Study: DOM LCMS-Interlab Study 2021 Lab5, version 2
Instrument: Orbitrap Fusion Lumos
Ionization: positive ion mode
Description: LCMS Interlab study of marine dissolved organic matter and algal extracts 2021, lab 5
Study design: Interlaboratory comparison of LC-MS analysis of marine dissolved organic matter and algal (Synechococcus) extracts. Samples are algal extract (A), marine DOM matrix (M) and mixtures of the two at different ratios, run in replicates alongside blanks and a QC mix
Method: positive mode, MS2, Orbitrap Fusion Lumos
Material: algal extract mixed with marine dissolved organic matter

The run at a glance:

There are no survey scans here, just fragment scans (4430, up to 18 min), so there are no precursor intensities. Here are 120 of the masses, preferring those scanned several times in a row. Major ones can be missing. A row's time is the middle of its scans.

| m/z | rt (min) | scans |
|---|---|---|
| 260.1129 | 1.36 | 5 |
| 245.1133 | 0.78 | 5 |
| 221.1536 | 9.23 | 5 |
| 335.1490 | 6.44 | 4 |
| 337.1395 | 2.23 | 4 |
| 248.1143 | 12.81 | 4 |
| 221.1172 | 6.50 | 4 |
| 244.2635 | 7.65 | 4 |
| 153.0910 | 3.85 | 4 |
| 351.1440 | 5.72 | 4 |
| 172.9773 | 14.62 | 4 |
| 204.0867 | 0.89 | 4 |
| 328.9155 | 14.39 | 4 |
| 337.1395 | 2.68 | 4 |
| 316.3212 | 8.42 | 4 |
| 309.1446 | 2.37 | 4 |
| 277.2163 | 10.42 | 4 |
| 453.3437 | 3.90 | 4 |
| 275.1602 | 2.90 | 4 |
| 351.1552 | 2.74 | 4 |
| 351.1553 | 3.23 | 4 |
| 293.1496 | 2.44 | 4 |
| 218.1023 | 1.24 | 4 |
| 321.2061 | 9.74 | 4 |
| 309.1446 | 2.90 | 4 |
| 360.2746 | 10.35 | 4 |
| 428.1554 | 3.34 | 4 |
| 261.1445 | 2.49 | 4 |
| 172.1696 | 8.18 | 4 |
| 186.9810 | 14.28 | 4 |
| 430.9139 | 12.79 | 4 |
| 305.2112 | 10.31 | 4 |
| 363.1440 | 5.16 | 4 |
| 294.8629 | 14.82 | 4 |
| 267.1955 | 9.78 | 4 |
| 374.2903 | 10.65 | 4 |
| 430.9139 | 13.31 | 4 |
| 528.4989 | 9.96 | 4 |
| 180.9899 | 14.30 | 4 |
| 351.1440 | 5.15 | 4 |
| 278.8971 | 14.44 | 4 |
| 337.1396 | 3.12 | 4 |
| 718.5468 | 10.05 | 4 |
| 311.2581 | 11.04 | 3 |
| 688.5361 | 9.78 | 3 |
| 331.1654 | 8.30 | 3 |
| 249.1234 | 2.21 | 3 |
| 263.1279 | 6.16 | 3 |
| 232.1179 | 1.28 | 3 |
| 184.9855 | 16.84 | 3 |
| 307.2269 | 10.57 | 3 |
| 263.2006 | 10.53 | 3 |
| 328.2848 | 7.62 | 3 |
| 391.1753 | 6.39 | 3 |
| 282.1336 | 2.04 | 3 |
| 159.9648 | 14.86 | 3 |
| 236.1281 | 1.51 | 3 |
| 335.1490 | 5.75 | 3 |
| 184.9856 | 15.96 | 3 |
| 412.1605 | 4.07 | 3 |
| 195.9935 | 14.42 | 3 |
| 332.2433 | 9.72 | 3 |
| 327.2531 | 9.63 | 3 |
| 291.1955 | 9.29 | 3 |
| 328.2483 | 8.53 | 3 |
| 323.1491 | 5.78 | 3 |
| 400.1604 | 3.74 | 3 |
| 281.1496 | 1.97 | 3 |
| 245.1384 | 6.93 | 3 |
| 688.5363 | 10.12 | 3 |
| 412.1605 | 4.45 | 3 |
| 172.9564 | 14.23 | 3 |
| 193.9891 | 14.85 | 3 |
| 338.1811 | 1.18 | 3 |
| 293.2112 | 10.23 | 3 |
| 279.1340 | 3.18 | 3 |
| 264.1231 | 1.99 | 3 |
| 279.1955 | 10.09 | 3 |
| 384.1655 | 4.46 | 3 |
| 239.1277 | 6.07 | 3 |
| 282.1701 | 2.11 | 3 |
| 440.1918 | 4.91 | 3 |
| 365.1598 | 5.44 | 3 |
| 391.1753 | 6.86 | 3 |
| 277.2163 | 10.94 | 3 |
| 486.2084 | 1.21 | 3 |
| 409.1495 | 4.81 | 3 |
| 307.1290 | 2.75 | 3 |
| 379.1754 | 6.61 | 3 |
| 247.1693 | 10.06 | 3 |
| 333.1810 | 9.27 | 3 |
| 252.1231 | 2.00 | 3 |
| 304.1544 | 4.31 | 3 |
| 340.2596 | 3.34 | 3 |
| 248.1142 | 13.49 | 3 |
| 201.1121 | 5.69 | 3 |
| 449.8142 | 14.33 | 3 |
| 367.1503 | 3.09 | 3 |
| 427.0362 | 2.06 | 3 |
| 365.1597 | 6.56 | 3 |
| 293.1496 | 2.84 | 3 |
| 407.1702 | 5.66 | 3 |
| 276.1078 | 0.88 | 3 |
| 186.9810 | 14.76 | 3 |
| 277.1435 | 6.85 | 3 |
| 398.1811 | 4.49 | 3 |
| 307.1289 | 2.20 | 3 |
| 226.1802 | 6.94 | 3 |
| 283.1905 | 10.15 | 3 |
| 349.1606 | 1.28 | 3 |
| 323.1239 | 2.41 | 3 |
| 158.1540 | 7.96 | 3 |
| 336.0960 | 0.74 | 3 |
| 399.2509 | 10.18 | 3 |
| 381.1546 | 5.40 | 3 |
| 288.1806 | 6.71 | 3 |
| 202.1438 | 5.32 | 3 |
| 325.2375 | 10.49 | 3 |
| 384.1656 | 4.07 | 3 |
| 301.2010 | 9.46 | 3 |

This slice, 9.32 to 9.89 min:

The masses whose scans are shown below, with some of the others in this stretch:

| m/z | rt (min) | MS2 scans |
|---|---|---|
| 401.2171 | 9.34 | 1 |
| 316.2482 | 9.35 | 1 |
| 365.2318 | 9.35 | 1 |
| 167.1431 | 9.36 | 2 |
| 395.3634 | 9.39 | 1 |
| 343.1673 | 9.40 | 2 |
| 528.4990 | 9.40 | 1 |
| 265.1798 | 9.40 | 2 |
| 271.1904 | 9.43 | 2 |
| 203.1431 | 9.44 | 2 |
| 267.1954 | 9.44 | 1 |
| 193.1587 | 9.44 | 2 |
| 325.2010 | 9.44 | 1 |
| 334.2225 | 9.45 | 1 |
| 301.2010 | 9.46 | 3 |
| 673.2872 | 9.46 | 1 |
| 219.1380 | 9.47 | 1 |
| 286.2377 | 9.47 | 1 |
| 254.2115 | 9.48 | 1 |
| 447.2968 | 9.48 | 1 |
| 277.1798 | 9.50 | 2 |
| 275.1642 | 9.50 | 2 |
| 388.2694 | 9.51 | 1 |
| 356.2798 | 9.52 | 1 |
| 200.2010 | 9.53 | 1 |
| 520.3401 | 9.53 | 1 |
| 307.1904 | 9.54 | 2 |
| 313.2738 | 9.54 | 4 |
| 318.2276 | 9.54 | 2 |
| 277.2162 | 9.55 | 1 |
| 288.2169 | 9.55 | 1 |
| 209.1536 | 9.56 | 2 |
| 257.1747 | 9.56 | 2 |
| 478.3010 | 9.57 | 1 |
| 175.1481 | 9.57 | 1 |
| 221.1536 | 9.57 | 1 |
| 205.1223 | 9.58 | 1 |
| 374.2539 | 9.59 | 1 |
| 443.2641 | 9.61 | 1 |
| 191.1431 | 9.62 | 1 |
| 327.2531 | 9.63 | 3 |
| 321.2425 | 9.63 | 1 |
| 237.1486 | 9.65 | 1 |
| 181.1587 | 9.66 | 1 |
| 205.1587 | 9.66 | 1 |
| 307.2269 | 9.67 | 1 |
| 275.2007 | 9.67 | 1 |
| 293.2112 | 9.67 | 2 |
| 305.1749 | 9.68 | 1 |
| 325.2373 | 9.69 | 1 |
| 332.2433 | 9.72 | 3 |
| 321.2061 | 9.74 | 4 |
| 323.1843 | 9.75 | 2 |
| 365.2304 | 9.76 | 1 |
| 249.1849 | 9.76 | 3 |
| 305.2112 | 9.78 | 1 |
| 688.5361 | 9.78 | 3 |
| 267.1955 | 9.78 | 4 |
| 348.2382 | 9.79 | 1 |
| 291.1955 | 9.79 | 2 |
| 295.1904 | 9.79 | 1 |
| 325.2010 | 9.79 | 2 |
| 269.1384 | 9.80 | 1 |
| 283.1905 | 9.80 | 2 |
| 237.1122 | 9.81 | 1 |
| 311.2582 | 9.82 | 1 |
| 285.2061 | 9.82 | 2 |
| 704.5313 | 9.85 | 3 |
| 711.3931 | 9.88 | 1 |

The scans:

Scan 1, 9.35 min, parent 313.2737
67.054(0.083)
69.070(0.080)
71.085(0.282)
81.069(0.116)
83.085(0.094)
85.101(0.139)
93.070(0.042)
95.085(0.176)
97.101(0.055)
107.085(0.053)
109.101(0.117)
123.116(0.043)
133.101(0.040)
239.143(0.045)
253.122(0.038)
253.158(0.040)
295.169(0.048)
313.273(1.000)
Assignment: A weak lead: MG 16:0, C19H38O4, [M+H-H2O]+.
Annotated peaks:
- 313.273 C19H37O3+ precursor
- 133.101 C10H13+
- 123.116 C9H15+
- 109.101 C8H13+
- 107.085 C8H11+
- 97.101 C7H13+
- 95.085 C7H11+
- 93.070 C7H9+
- 85.101 C6H13+
- 83.085 C6H11+
- 81.069 C6H9+
- 71.085 C5H11+
- 69.070 C5H9+
- 67.054 C5H7+

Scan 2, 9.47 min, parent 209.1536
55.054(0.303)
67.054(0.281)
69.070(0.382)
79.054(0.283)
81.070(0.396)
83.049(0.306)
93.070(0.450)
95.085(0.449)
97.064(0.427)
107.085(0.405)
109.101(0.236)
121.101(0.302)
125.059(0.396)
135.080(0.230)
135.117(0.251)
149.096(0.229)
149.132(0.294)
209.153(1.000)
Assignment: The ion is C13H21O2+.
Annotated peaks:
- 209.153 C13H21O2+ precursor
- 149.132 C11H17+ (loss of C2H4O2)
- 149.096 C10H13O+ (loss of C3H8O)
- 135.117 C10H15+ (loss of C3H6O2)
- 135.080 C9H11O+ (loss of C4H10O)
- 125.059 C7H9O2+ (loss of C6H12)
- 121.101 C9H13+ (loss of C4H8O2)
- 109.101 C8H13+
- 107.085 C8H11+
- 97.064 C6H9O+
- 95.085 C7H11+
- 93.070 C7H9+
- 83.049 C5H7O+
- 81.070 C6H9+
- 79.054 C6H7+
- 69.070 C5H9+
- 67.054 C5H7+
- 55.054 C4H7+

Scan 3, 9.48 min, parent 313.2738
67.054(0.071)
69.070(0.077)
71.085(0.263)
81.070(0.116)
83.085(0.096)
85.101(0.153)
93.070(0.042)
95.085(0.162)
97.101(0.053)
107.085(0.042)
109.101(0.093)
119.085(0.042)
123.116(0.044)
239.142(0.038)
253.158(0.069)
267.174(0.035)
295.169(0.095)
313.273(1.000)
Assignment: A weak lead: MG 16:0, C19H38O4, [M+H-H2O]+.
Annotated peaks:
- 313.273 C19H37O3+ precursor
- 123.116 C9H15+
- 119.085 C9H11+
- 109.101 C8H13+
- 107.085 C8H11+
- 97.101 C7H13+
- 95.085 C7H11+
- 93.070 C7H9+
- 85.101 C6H13+
- 83.085 C6H11+
- 81.070 C6H9+
- 71.085 C5H11+
- 69.070 C5H9+
- 67.054 C5H7+

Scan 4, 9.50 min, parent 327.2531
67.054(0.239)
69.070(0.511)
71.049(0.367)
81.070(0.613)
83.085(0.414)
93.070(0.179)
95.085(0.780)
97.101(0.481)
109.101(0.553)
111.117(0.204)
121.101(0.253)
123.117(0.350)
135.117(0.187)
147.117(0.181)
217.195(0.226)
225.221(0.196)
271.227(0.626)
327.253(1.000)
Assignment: The ion is C19H35O4+.
Annotated peaks:
- 327.253 C19H35O4+ precursor
- 271.227 C16H31O3+ (loss of C3H4O)
- 225.221 C15H29O+
- 217.195 C16H25+
- 147.117 C11H15+
- 135.117 C10H15+
- 123.117 C9H15+
- 121.101 C9H13+
- 111.117 C8H15+
- 109.101 C8H13+
- 97.101 C7H13+
- 95.085 C7H11+
- 93.070 C7H9+
- 83.085 C6H11+
- 81.070 C6H9+
- 71.049 C4H7O+
- 69.070 C5H9+
- 67.054 C5H7+

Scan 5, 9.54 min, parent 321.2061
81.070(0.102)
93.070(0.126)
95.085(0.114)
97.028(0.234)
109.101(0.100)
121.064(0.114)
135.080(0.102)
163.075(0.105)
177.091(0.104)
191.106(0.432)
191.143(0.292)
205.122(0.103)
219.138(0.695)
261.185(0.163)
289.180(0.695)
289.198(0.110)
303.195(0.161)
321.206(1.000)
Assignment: The ion is C19H29O4+. Possibly formed in the source.
Annotated peaks:
- 321.206 C19H29O4+ precursor
- 303.195 C19H27O3+ (loss of H2O)
- 289.180 C18H25O3+ (loss of CH4O)
- 261.185 C17H25O2+ (loss of C2H4O2)
- 219.138 C14H19O2+
- 205.122 C13H17O2+
- 191.143 C13H19O+
- 191.106 C12H15O2+
- 177.091 C11H13O2+
- 163.075 C10H11O2+
- 135.080 C9H11O+
- 121.064 C8H9O+
- 109.101 C8H13+
- 97.028 C5H5O2+
- 95.085 C7H11+
- 93.070 C7H9+
- 81.070 C6H9+

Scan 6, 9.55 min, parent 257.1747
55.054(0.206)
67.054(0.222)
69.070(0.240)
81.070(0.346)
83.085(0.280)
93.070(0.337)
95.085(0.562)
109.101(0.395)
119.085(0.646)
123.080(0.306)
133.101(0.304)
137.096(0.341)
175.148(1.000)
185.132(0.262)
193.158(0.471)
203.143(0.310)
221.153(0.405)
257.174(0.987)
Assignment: The ion is C14H25O4+. Likely class: Fatty Acyls.
Annotated peaks:
- 257.174 C14H25O4+ precursor
- 221.153 C14H21O2+ (loss of 2 H2O)
- 203.143 C14H19O+ (loss of 3 H2O)
- 193.158 C13H21O+ (loss of CH2O2 + H2O)
- 185.132 C14H17+
- 175.148 C13H19+
- 137.096 C9H13O+
- 133.101 C10H13+
- 123.080 C8H11O+
- 119.085 C9H11+
- 109.101 C8H13+
- 95.085 C7H11+
- 93.070 C7H9+
- 83.085 C6H11+
- 81.070 C6H9+
- 69.070 C5H9+
- 67.054 C5H7+
- 55.054 C4H7+

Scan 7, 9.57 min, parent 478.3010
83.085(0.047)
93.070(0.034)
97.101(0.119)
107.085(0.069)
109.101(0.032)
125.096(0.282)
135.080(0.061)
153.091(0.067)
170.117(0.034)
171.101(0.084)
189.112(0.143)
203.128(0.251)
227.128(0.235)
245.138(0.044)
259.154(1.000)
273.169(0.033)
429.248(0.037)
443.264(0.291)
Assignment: Best ion formula, uncertain: C23H44NO9+.
Annotated peaks:
- 443.264 C23H39O8+ (loss of H2O + NH3)
- 259.154 C13H23O5+
- 245.138 C12H21O5+
- 227.128 C12H19O4+
- 203.128 C10H19O4+
- 189.112 C9H17O4+
- 171.101 C9H15O3+
- 153.091 C9H13O2+
- 135.080 C9H11O+
- 125.096 C8H13O+
- 107.085 C8H11+
- 97.101 C7H13+
- 83.085 C6H11+

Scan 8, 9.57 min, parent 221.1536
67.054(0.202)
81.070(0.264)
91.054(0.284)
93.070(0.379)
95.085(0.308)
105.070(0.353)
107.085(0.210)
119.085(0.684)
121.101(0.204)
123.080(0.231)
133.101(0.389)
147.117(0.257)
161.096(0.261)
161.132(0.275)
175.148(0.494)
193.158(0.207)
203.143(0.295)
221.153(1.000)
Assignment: The ion is C14H21O2+.
Annotated peaks:
- 221.153 C14H21O2+ precursor
- 203.143 C14H19O+ (loss of H2O)
- 193.158 C13H21O+ (loss of CO)
- 175.148 C13H19+ (loss of CH2O2)
- 161.132 C12H17+ (loss of C2H4O2)
- 161.096 C11H13O+ (loss of C3H8O)
- 147.117 C11H15+ (loss of C3H6O2)
- 133.101 C10H13+ (loss of C4H8O2)
- 123.080 C8H11O+ (loss of C6H10O)
- 121.101 C9H13+
- 119.085 C9H11+
- 107.085 C8H11+
- 105.070 C8H9+
- 95.085 C7H11+
- 93.070 C7H9+
- 91.054 C7H7+
- 81.070 C6H9+
- 67.054 C5H7+

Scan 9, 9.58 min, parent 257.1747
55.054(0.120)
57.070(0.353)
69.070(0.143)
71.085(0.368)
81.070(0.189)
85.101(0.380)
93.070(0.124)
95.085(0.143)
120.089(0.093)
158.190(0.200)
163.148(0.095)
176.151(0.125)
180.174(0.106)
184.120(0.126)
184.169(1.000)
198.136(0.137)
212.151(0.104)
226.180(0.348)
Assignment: The ion is C14H25O4+. This ion alone may not settle the call. Some main peaks are unassigned, so the spectrum may be mixed.

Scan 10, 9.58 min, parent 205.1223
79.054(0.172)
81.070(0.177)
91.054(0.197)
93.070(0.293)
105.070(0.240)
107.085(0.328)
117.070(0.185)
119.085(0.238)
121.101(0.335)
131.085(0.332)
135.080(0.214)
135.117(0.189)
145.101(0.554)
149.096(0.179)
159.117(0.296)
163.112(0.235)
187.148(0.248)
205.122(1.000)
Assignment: The ion is C13H17O2+.
Annotated peaks:
- 205.122 C13H17O2+ precursor
- 163.112 C11H15O+ (loss of C2H2O)
- 159.117 C12H15+ (loss of CH2O2)
- 149.096 C10H13O+ (loss of C3H4O)
- 145.101 C11H13+ (loss of C2H4O2)
- 135.117 C10H15+ (loss of C3H2O2)
- 135.080 C9H11O+ (loss of C4H6O)
- 131.085 C10H11+ (loss of C3H6O2)
- 121.101 C9H13+ (loss of C4H4O2)
- 119.085 C9H11+ (loss of C4H6O2)
- 117.070 C9H9+ (loss of C4H8O2)
- 107.085 C8H11+ (loss of C5H6O2)
- 105.070 C8H9+
- 93.070 C7H9+
- 91.054 C7H7+
- 81.070 C6H9+
- 79.054 C6H7+

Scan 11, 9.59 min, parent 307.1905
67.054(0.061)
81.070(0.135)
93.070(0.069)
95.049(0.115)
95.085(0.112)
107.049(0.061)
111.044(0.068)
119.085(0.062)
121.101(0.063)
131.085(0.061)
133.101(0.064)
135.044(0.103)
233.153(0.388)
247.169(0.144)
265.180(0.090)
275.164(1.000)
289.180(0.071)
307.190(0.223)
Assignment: The ion is C18H27O4+.
Annotated peaks:
- 307.190 C18H27O4+ precursor
- 289.180 C18H25O3+ (loss of H2O)
- 275.164 C17H23O3+ (loss of CH4O)
- 265.180 C16H25O3+ (loss of C2H2O)
- 247.169 C16H23O2+ (loss of C2H4O2)
- 233.153 C15H21O2+ (loss of C3H6O2)
- 135.044 C8H7O2+
- 133.101 C10H13+
- 131.085 C10H11+
- 121.101 C9H13+
- 119.085 C9H11+
- 111.044 C6H7O2+
- 107.049 C7H7O+
- 95.085 C7H11+
- 95.049 C6H7O+
- 93.070 C7H9+
- 81.070 C6H9+
- 67.054 C5H7+

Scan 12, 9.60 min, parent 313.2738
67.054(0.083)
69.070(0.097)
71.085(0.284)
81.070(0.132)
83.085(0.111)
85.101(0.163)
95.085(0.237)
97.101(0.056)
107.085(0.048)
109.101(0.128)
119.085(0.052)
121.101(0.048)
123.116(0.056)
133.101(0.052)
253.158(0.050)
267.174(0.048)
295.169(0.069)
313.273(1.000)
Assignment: A weak lead: MG 16:0, C19H38O4, [M+H-H2O]+.
Annotated peaks:
- 313.273 C19H37O3+ precursor
- 133.101 C10H13+
- 123.116 C9H15+
- 121.101 C9H13+
- 119.085 C9H11+
- 109.101 C8H13+
- 107.085 C8H11+
- 97.101 C7H13+
- 95.085 C7H11+
- 85.101 C6H13+
- 83.085 C6H11+
- 81.070 C6H9+
- 71.085 C5H11+
- 69.070 C5H9+
- 67.054 C5H7+

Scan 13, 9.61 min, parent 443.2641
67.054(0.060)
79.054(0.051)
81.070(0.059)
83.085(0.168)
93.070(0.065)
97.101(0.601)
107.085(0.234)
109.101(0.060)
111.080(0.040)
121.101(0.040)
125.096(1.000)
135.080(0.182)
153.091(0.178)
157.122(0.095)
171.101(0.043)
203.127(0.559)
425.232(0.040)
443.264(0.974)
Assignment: Likely formula C23H38O8 ([M+H]+, ion C23H39O8+).
Annotated peaks:
- 443.264 C23H39O8+ precursor
- 203.127 C10H19O4+
- 171.101 C9H15O3+
- 157.122 C9H17O2+
- 153.091 C9H13O2+
- 135.080 C9H11O+
- 125.096 C8H13O+
- 121.101 C9H13+
- 111.080 C7H11O+
- 109.101 C8H13+
- 107.085 C8H11+
- 97.101 C7H13+
- 93.070 C7H9+
- 83.085 C6H11+
- 81.070 C6H9+
- 79.054 C6H7+
- 67.054 C5H7+

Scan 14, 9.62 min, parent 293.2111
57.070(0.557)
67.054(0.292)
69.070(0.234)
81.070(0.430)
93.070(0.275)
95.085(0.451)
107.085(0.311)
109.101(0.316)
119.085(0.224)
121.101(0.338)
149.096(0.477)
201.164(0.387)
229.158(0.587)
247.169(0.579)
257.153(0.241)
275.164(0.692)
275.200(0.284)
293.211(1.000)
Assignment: The ion is C18H29O3+.
Annotated peaks:
- 293.211 C18H29O3+ precursor
- 275.200 C18H27O2+ (loss of H2O)
- 247.169 C16H23O2+ (loss of C2H6O)
- 229.158 C16H21O+
- 201.164 C15H21+ (loss of C3H8O3)
- 149.096 C10H13O+
- 121.101 C9H13+
- 119.085 C9H11+
- 109.101 C8H13+
- 107.085 C8H11+
- 95.085 C7H11+
- 93.070 C7H9+
- 81.070 C6H9+
- 69.070 C5H9+
- 67.054 C5H7+
- 57.070 C4H9+

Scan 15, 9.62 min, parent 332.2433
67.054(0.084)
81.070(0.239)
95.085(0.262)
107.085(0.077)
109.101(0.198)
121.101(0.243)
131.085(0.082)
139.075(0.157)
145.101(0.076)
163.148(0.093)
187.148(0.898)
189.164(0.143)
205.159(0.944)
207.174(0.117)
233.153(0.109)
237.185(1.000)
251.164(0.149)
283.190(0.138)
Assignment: The ion is C17H34NO5+.
Annotated peaks:
- 283.190 C16H27O4+
- 251.164 C15H23O3+
- 237.185 C15H25O2+
- 233.153 C15H21O2+
- 207.174 C14H23O+
- 205.159 C14H21O+
- 189.164 C14H21+
- 187.148 C14H19+
- 163.148 C12H19+
- 145.101 C11H13+
- 139.075 C8H11O2+
- 131.085 C10H11+
- 121.101 C9H13+
- 109.101 C8H13+
- 107.085 C8H11+
- 95.085 C7H11+
- 81.070 C6H9+
- 67.054 C5H7+

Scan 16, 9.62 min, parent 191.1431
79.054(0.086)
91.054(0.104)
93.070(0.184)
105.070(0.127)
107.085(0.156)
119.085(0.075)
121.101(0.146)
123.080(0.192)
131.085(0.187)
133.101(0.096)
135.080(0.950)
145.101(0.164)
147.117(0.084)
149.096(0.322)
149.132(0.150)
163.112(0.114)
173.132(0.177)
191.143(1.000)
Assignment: The ion is C13H19O+.
Annotated peaks:
- 191.143 C13H19O+ precursor
- 173.132 C13H17+ (loss of H2O)
- 163.112 C11H15O+ (loss of C2H4)
- 149.132 C11H17+ (loss of C2H2O)
- 149.096 C10H13O+ (loss of C3H6)
- 147.117 C11H15+ (loss of C2H4O)
- 145.101 C11H13+ (loss of C2H6O)
- 135.080 C9H11O+ (loss of C4H8)
- 133.101 C10H13+ (loss of C3H6O)
- 131.085 C10H11+ (loss of C3H8O)
- 123.080 C8H11O+ (loss of C5H8)
- 121.101 C9H13+ (loss of C4H6O)
- 119.085 C9H11+ (loss of C4H8O)
- 107.085 C8H11+ (loss of C5H8O)
- 105.070 C8H9+ (loss of C5H10O)
- 93.070 C7H9+ (loss of C6H10O)
- 91.054 C7H7+
- 79.054 C6H7+

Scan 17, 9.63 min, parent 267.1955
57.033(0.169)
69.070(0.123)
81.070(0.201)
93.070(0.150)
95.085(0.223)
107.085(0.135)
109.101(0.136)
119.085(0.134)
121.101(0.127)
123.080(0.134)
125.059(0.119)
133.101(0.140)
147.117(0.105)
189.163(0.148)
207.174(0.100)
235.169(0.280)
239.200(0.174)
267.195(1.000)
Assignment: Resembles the [M+H]+ spectrum of b-Caryophyllene oxide (C=C1CCC2OC2(C)CCC2C1CC2(C)C, m/z 221.1900); the precursor differs by +CH2O2. So [M+H]+ of C16H26O3. Treat the relationship as a lead only.
Annotated peaks:
- 267.195 C16H27O3+ precursor
- 147.117 C11H15+
- 133.101 C10H13+
- 125.059 C7H9O2+
- 123.080 C8H11O+
- 121.101 C9H13+
- 119.085 C9H11+
- 109.101 C8H13+
- 107.085 C8H11+
- 95.085 C7H11+
- 93.070 C7H9+
- 81.070 C6H9+
- 69.070 C5H9+

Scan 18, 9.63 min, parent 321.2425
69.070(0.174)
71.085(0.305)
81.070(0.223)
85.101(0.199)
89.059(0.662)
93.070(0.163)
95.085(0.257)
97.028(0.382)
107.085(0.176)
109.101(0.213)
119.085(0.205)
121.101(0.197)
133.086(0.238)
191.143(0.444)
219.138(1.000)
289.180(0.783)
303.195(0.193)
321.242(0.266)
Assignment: Likely formula C20H32O3 ([M+H]+, ion C20H33O3+).
Annotated peaks:
- 321.242 C20H33O3+ precursor
- 219.138 C14H19O2+
- 191.143 C13H19O+
- 121.101 C9H13+
- 119.085 C9H11+
- 109.101 C8H13+
- 107.085 C8H11+
- 97.028 C5H5O2+
- 95.085 C7H11+
- 93.070 C7H9+
- 85.101 C6H13+
- 81.070 C6H9+
- 71.085 C5H11+
- 69.070 C5H9+

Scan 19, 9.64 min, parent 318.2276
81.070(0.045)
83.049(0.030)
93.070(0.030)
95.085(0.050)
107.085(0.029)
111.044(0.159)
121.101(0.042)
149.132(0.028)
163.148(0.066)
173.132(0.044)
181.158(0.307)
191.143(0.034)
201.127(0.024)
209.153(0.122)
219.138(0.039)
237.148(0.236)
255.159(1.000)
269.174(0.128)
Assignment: The ion is C16H32NO5+.
Annotated peaks:
- 269.174 C15H25O4+
- 255.159 C14H23O4+
- 237.148 C14H21O3+
- 209.153 C13H21O2+
- 181.158 C12H21O+
- 173.132 C13H17+
- 163.148 C12H19+
- 121.101 C9H13+
- 111.044 C6H7O2+
- 95.085 C7H11+
- 81.070 C6H9+

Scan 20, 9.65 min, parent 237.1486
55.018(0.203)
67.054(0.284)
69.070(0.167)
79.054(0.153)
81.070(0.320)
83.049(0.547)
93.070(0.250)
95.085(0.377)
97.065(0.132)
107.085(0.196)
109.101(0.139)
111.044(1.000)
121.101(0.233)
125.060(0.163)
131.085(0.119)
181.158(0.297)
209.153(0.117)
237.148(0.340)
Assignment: The ion is C14H21O3+.
Annotated peaks:
- 237.148 C14H21O3+ precursor
- 209.153 C13H21O2+ (loss of CO)
- 181.158 C12H21O+ (loss of C2O2)
- 131.085 C10H11+
- 125.060 C7H9O2+
- 121.101 C9H13+
- 111.044 C6H7O2+
- 109.101 C8H13+
- 107.085 C8H11+
- 97.065 C6H9O+
- 95.085 C7H11+
- 93.070 C7H9+
- 83.049 C5H7O+
- 81.070 C6H9+
- 79.054 C6H7+
- 69.070 C5H9+
- 67.054 C5H7+
- 55.018 C3H3O+

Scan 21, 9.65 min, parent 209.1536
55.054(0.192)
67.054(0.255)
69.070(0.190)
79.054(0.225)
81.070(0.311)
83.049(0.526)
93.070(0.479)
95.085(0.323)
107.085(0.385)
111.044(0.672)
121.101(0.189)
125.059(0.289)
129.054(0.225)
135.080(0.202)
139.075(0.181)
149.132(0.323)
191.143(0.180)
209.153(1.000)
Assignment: The ion is C13H21O2+.
Annotated peaks:
- 209.153 C13H21O2+ precursor
- 191.143 C13H19O+ (loss of H2O)
- 149.132 C11H17+ (loss of C2H4O2)
- 139.075 C8H11O2+ (loss of C5H10)
- 135.080 C9H11O+ (loss of C4H10O)
- 125.059 C7H9O2+ (loss of C6H12)
- 121.101 C9H13+ (loss of C4H8O2)
- 111.044 C6H7O2+ (loss of C7H14)
- 107.085 C8H11+
- 95.085 C7H11+
- 93.070 C7H9+
- 83.049 C5H7O+
- 81.070 C6H9+
- 79.054 C6H7+
- 69.070 C5H9+
- 67.054 C5H7+
- 55.054 C4H7+

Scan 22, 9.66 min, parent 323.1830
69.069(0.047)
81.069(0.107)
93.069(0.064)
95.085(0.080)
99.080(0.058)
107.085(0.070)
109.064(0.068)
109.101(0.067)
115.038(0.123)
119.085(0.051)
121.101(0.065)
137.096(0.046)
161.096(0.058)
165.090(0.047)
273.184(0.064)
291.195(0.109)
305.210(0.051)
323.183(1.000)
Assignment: Likely formula C16H28O5 ([M+Na]+, ion C16H28NaO5+).
Annotated peaks:
- 323.183 C16H28NaO5+ precursor
- 165.090 C10H13O2+
- 161.096 C11H13O+
- 137.096 C9H13O+
- 121.101 C9H13+
- 119.085 C9H11+
- 115.038 C5H7O3+
- 109.101 C8H13+
- 109.064 C7H9O+
- 107.085 C8H11+
- 99.080 C6H11O+
- 95.085 C7H11+
- 93.069 C7H9+
- 81.069 C6H9+
- 69.069 C5H9+

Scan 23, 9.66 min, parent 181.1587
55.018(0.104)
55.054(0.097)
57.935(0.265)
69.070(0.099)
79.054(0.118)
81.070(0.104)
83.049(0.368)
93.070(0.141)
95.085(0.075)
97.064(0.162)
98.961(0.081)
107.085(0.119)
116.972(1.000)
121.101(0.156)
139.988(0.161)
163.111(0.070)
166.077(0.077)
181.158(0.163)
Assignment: The ion is C12H21O+.

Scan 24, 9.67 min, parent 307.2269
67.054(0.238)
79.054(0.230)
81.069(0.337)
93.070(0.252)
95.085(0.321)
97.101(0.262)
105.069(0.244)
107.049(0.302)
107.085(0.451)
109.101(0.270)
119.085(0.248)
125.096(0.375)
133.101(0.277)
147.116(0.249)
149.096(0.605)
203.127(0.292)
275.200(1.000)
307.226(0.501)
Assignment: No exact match. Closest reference: FA 18:2;O3 ([M+H-2H2O]+ 293.2111), shifted by +14.0157 (+CH2). That gives C19H31O3+. Probably one more CH2 (methylated form or homolog); the site is not known. Treat the relationship as a lead only.
Annotated peaks:
- 307.226 C19H31O3+ precursor
- 275.200 C18H27O2+ (loss of CH4O)
- 149.096 C10H13O+
- 147.116 C11H15+
- 133.101 C10H13+
- 125.096 C8H13O+
- 119.085 C9H11+
- 109.101 C8H13+
- 107.085 C8H11+
- 107.049 C7H7O+
- 105.069 C8H9+
- 97.101 C7H13+
- 95.085 C7H11+
- 93.070 C7H9+
- 81.069 C6H9+
- 79.054 C6H7+
- 67.054 C5H7+

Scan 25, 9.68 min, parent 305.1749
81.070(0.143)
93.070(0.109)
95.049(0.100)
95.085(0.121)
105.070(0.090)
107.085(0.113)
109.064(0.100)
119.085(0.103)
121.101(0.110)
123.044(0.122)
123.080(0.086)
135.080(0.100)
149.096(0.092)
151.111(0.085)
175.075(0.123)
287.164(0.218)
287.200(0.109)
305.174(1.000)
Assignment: The ion is C18H25O4+.
Annotated peaks:
- 305.174 C18H25O4+ precursor
- 287.164 C18H23O3+ (loss of H2O)
- 175.075 C11H11O2+
- 151.111 C10H15O+
- 149.096 C10H13O+
- 135.080 C9H11O+
- 123.080 C8H11O+
- 123.044 C7H7O2+
- 121.101 C9H13+
- 119.085 C9H11+
- 109.064 C7H9O+
- 107.085 C8H11+
- 105.070 C8H9+
- 95.085 C7H11+
- 95.049 C6H7O+
- 93.070 C7H9+
- 81.070 C6H9+

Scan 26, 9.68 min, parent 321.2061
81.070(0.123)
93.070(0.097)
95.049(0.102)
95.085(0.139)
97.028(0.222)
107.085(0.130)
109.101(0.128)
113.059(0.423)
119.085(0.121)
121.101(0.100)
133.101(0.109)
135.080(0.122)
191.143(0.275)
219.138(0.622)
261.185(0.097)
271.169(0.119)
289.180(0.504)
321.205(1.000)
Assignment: The ion is C19H29O4+.
Annotated peaks:
- 321.205 C19H29O4+ precursor
- 289.180 C18H25O3+ (loss of CH4O)
- 271.169 C18H23O2+
- 261.185 C17H25O2+ (loss of C2H4O2)
- 219.138 C14H19O2+
- 191.143 C13H19O+
- 135.080 C9H11O+
- 133.101 C10H13+
- 121.101 C9H13+
- 119.085 C9H11+
- 113.059 C6H9O2+
- 109.101 C8H13+
- 107.085 C8H11+
- 97.028 C5H5O2+
- 95.085 C7H11+
- 95.049 C6H7O+
- 93.070 C7H9+
- 81.070 C6H9+

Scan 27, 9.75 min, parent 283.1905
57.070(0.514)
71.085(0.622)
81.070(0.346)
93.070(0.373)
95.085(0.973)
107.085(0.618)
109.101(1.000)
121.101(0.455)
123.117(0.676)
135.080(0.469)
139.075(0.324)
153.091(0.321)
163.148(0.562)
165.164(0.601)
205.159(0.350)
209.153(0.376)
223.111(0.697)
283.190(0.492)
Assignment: Likely formula C16H26O4 ([M+H]+, ion C16H27O4+).
Annotated peaks:
- 283.190 C16H27O4+ precursor
- 209.153 C13H21O2+ (loss of C3H6O2)
- 205.159 C14H21O+ (loss of C2H6O3)
- 165.164 C12H21+
- 163.148 C12H19+
- 153.091 C9H13O2+
- 139.075 C8H11O2+
- 135.080 C9H11O+
- 123.117 C9H15+
- 121.101 C9H13+
- 109.101 C8H13+
- 107.085 C8H11+
- 95.085 C7H11+
- 93.070 C7H9+
- 81.070 C6H9+
- 71.085 C5H11+
- 57.070 C4H9+

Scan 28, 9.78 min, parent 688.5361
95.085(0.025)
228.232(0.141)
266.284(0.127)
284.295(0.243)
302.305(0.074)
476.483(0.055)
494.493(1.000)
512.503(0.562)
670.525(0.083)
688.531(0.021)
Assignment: Likely alpha-glucuronyl ceramide, CCCCCCCCCCCCCCCC(O)C(COC1OC(C(=O)O)C(O)C(O)C1O)NC(=O)CCCCCCCCCCCCC or a close isomer (C38H73NO9, [M+H]+). Likely class: Sphingolipids.
Annotated peaks:
- 688.531 C38H74NO9+ precursor
- 670.525 C38H72NO8+ (loss of H2O)
- 512.503 C32H66NO3+
- 494.493 C32H64NO2+
- 476.483 C32H62NO+
- 302.305 C18H40NO2+
- 284.295 C18H38NO+
- 266.284 C18H36N+
- 228.232 C14H30NO+

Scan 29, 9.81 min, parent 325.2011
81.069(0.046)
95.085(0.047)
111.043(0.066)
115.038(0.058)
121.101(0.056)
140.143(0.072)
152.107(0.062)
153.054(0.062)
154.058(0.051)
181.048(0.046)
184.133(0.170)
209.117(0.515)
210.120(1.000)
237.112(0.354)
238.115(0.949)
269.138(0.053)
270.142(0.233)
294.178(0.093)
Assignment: Best ion formula, uncertain: C18H29O5+. This scan alone may not settle the call. Some main peaks are unassigned, so the spectrum may be mixed.

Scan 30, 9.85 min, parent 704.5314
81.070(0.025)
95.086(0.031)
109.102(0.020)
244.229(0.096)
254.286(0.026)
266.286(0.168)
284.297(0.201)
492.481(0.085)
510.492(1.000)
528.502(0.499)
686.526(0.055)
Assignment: Best ion formula, uncertain: C38H74NO10+. This scan alone may not settle the call.

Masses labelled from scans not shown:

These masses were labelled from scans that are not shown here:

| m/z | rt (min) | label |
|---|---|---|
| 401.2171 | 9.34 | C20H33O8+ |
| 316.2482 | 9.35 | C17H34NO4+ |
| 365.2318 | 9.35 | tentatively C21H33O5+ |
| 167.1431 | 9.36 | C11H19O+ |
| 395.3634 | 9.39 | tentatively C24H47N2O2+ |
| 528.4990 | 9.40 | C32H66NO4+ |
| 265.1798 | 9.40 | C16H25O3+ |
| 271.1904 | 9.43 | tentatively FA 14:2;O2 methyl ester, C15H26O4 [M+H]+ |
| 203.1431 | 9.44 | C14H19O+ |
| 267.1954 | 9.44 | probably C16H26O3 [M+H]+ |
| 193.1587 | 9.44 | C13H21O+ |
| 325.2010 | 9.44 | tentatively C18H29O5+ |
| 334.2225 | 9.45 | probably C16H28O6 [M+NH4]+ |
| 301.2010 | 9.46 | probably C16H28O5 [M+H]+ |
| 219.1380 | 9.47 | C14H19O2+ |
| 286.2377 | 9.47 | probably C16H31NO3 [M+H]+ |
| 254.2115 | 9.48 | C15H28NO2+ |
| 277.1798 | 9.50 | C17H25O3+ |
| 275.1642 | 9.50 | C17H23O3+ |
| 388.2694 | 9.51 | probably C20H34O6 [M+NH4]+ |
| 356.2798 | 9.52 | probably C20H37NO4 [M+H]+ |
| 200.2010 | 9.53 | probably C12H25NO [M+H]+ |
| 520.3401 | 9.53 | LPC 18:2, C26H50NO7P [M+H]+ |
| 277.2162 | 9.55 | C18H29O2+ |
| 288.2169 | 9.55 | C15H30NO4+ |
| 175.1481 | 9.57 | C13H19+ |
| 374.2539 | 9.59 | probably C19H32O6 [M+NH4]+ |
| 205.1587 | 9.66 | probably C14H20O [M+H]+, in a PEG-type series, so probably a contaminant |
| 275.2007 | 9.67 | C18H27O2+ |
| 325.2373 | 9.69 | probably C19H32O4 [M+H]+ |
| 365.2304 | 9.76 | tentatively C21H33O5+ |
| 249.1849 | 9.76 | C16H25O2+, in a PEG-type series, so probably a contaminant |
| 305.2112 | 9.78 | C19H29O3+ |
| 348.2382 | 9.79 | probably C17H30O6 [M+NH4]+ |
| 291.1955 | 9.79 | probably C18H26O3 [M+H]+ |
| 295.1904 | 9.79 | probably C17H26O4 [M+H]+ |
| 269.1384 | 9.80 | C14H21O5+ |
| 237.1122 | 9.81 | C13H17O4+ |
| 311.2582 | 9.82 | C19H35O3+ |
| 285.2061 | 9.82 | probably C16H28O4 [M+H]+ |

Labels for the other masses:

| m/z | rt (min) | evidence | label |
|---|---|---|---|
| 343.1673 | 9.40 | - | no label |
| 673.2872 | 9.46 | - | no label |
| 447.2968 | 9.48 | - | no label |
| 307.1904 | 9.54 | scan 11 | C18H27O4+ |
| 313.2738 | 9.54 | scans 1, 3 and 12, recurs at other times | tentatively MG 16:0, C19H38O4 [M+H-H2O]+ (perhaps background, or a peak's tail) |
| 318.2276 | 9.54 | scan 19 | C16H32NO5+ |
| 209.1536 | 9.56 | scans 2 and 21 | C13H21O2+ |
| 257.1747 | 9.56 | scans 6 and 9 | C14H25O4+ |
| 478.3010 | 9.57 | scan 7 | tentatively C23H44NO9+ |
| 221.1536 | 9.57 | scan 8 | C14H21O2+ |
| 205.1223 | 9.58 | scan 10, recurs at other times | C13H17O2+ (perhaps background, or a peak's tail) |
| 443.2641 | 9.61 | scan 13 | probably C23H38O8 [M+H]+ |
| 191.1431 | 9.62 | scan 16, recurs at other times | C13H19O+ (perhaps background, or a peak's tail) |
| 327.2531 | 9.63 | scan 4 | C19H35O4+ |
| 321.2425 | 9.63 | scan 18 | probably C20H32O3 [M+H]+ |
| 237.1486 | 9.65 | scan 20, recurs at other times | C14H21O3+ (perhaps background, or a peak's tail) |
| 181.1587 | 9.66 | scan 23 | probably C12H21O+ |
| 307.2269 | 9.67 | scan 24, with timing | probably [M+H-H2O]+ of the molecule that gives 325.2373 (C19H32O4) |
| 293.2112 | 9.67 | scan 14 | C18H29O3+, in a PEG-type series, so probably a contaminant |
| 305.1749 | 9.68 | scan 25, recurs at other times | C18H25O4+ (perhaps background, or a peak's tail) |
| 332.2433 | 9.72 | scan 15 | C17H34NO5+ |
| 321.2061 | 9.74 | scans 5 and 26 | C19H29O4+ |
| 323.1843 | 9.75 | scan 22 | probably C16H28O5 [M+Na]+ |
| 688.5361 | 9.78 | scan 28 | likely alpha-glucuronyl ceramide or an isomer, C38H73NO9 [M+H]+ |
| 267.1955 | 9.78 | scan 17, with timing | probably [M+H-H2O]+ of the molecule that gives 285.2061 (C16H28O4) |
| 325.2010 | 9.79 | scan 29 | tentatively C18H29O5+ (the spectrum may be mixed) |
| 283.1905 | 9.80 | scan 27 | probably C16H26O4 [M+H]+ |
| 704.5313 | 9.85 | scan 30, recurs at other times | tentatively C38H74NO10+ (perhaps background, or a peak's tail) |
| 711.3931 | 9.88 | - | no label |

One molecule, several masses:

- At 9.69 min, 2 masses probably come from one molecule, C19H32O4: 325.2373 [M+H]+ and 307.2269 [M+H-H2O]+.
- At 9.82 min, 2 masses probably come from one molecule, C16H28O4: 285.2061 [M+H]+ and 267.1955 [M+H-H2O]+.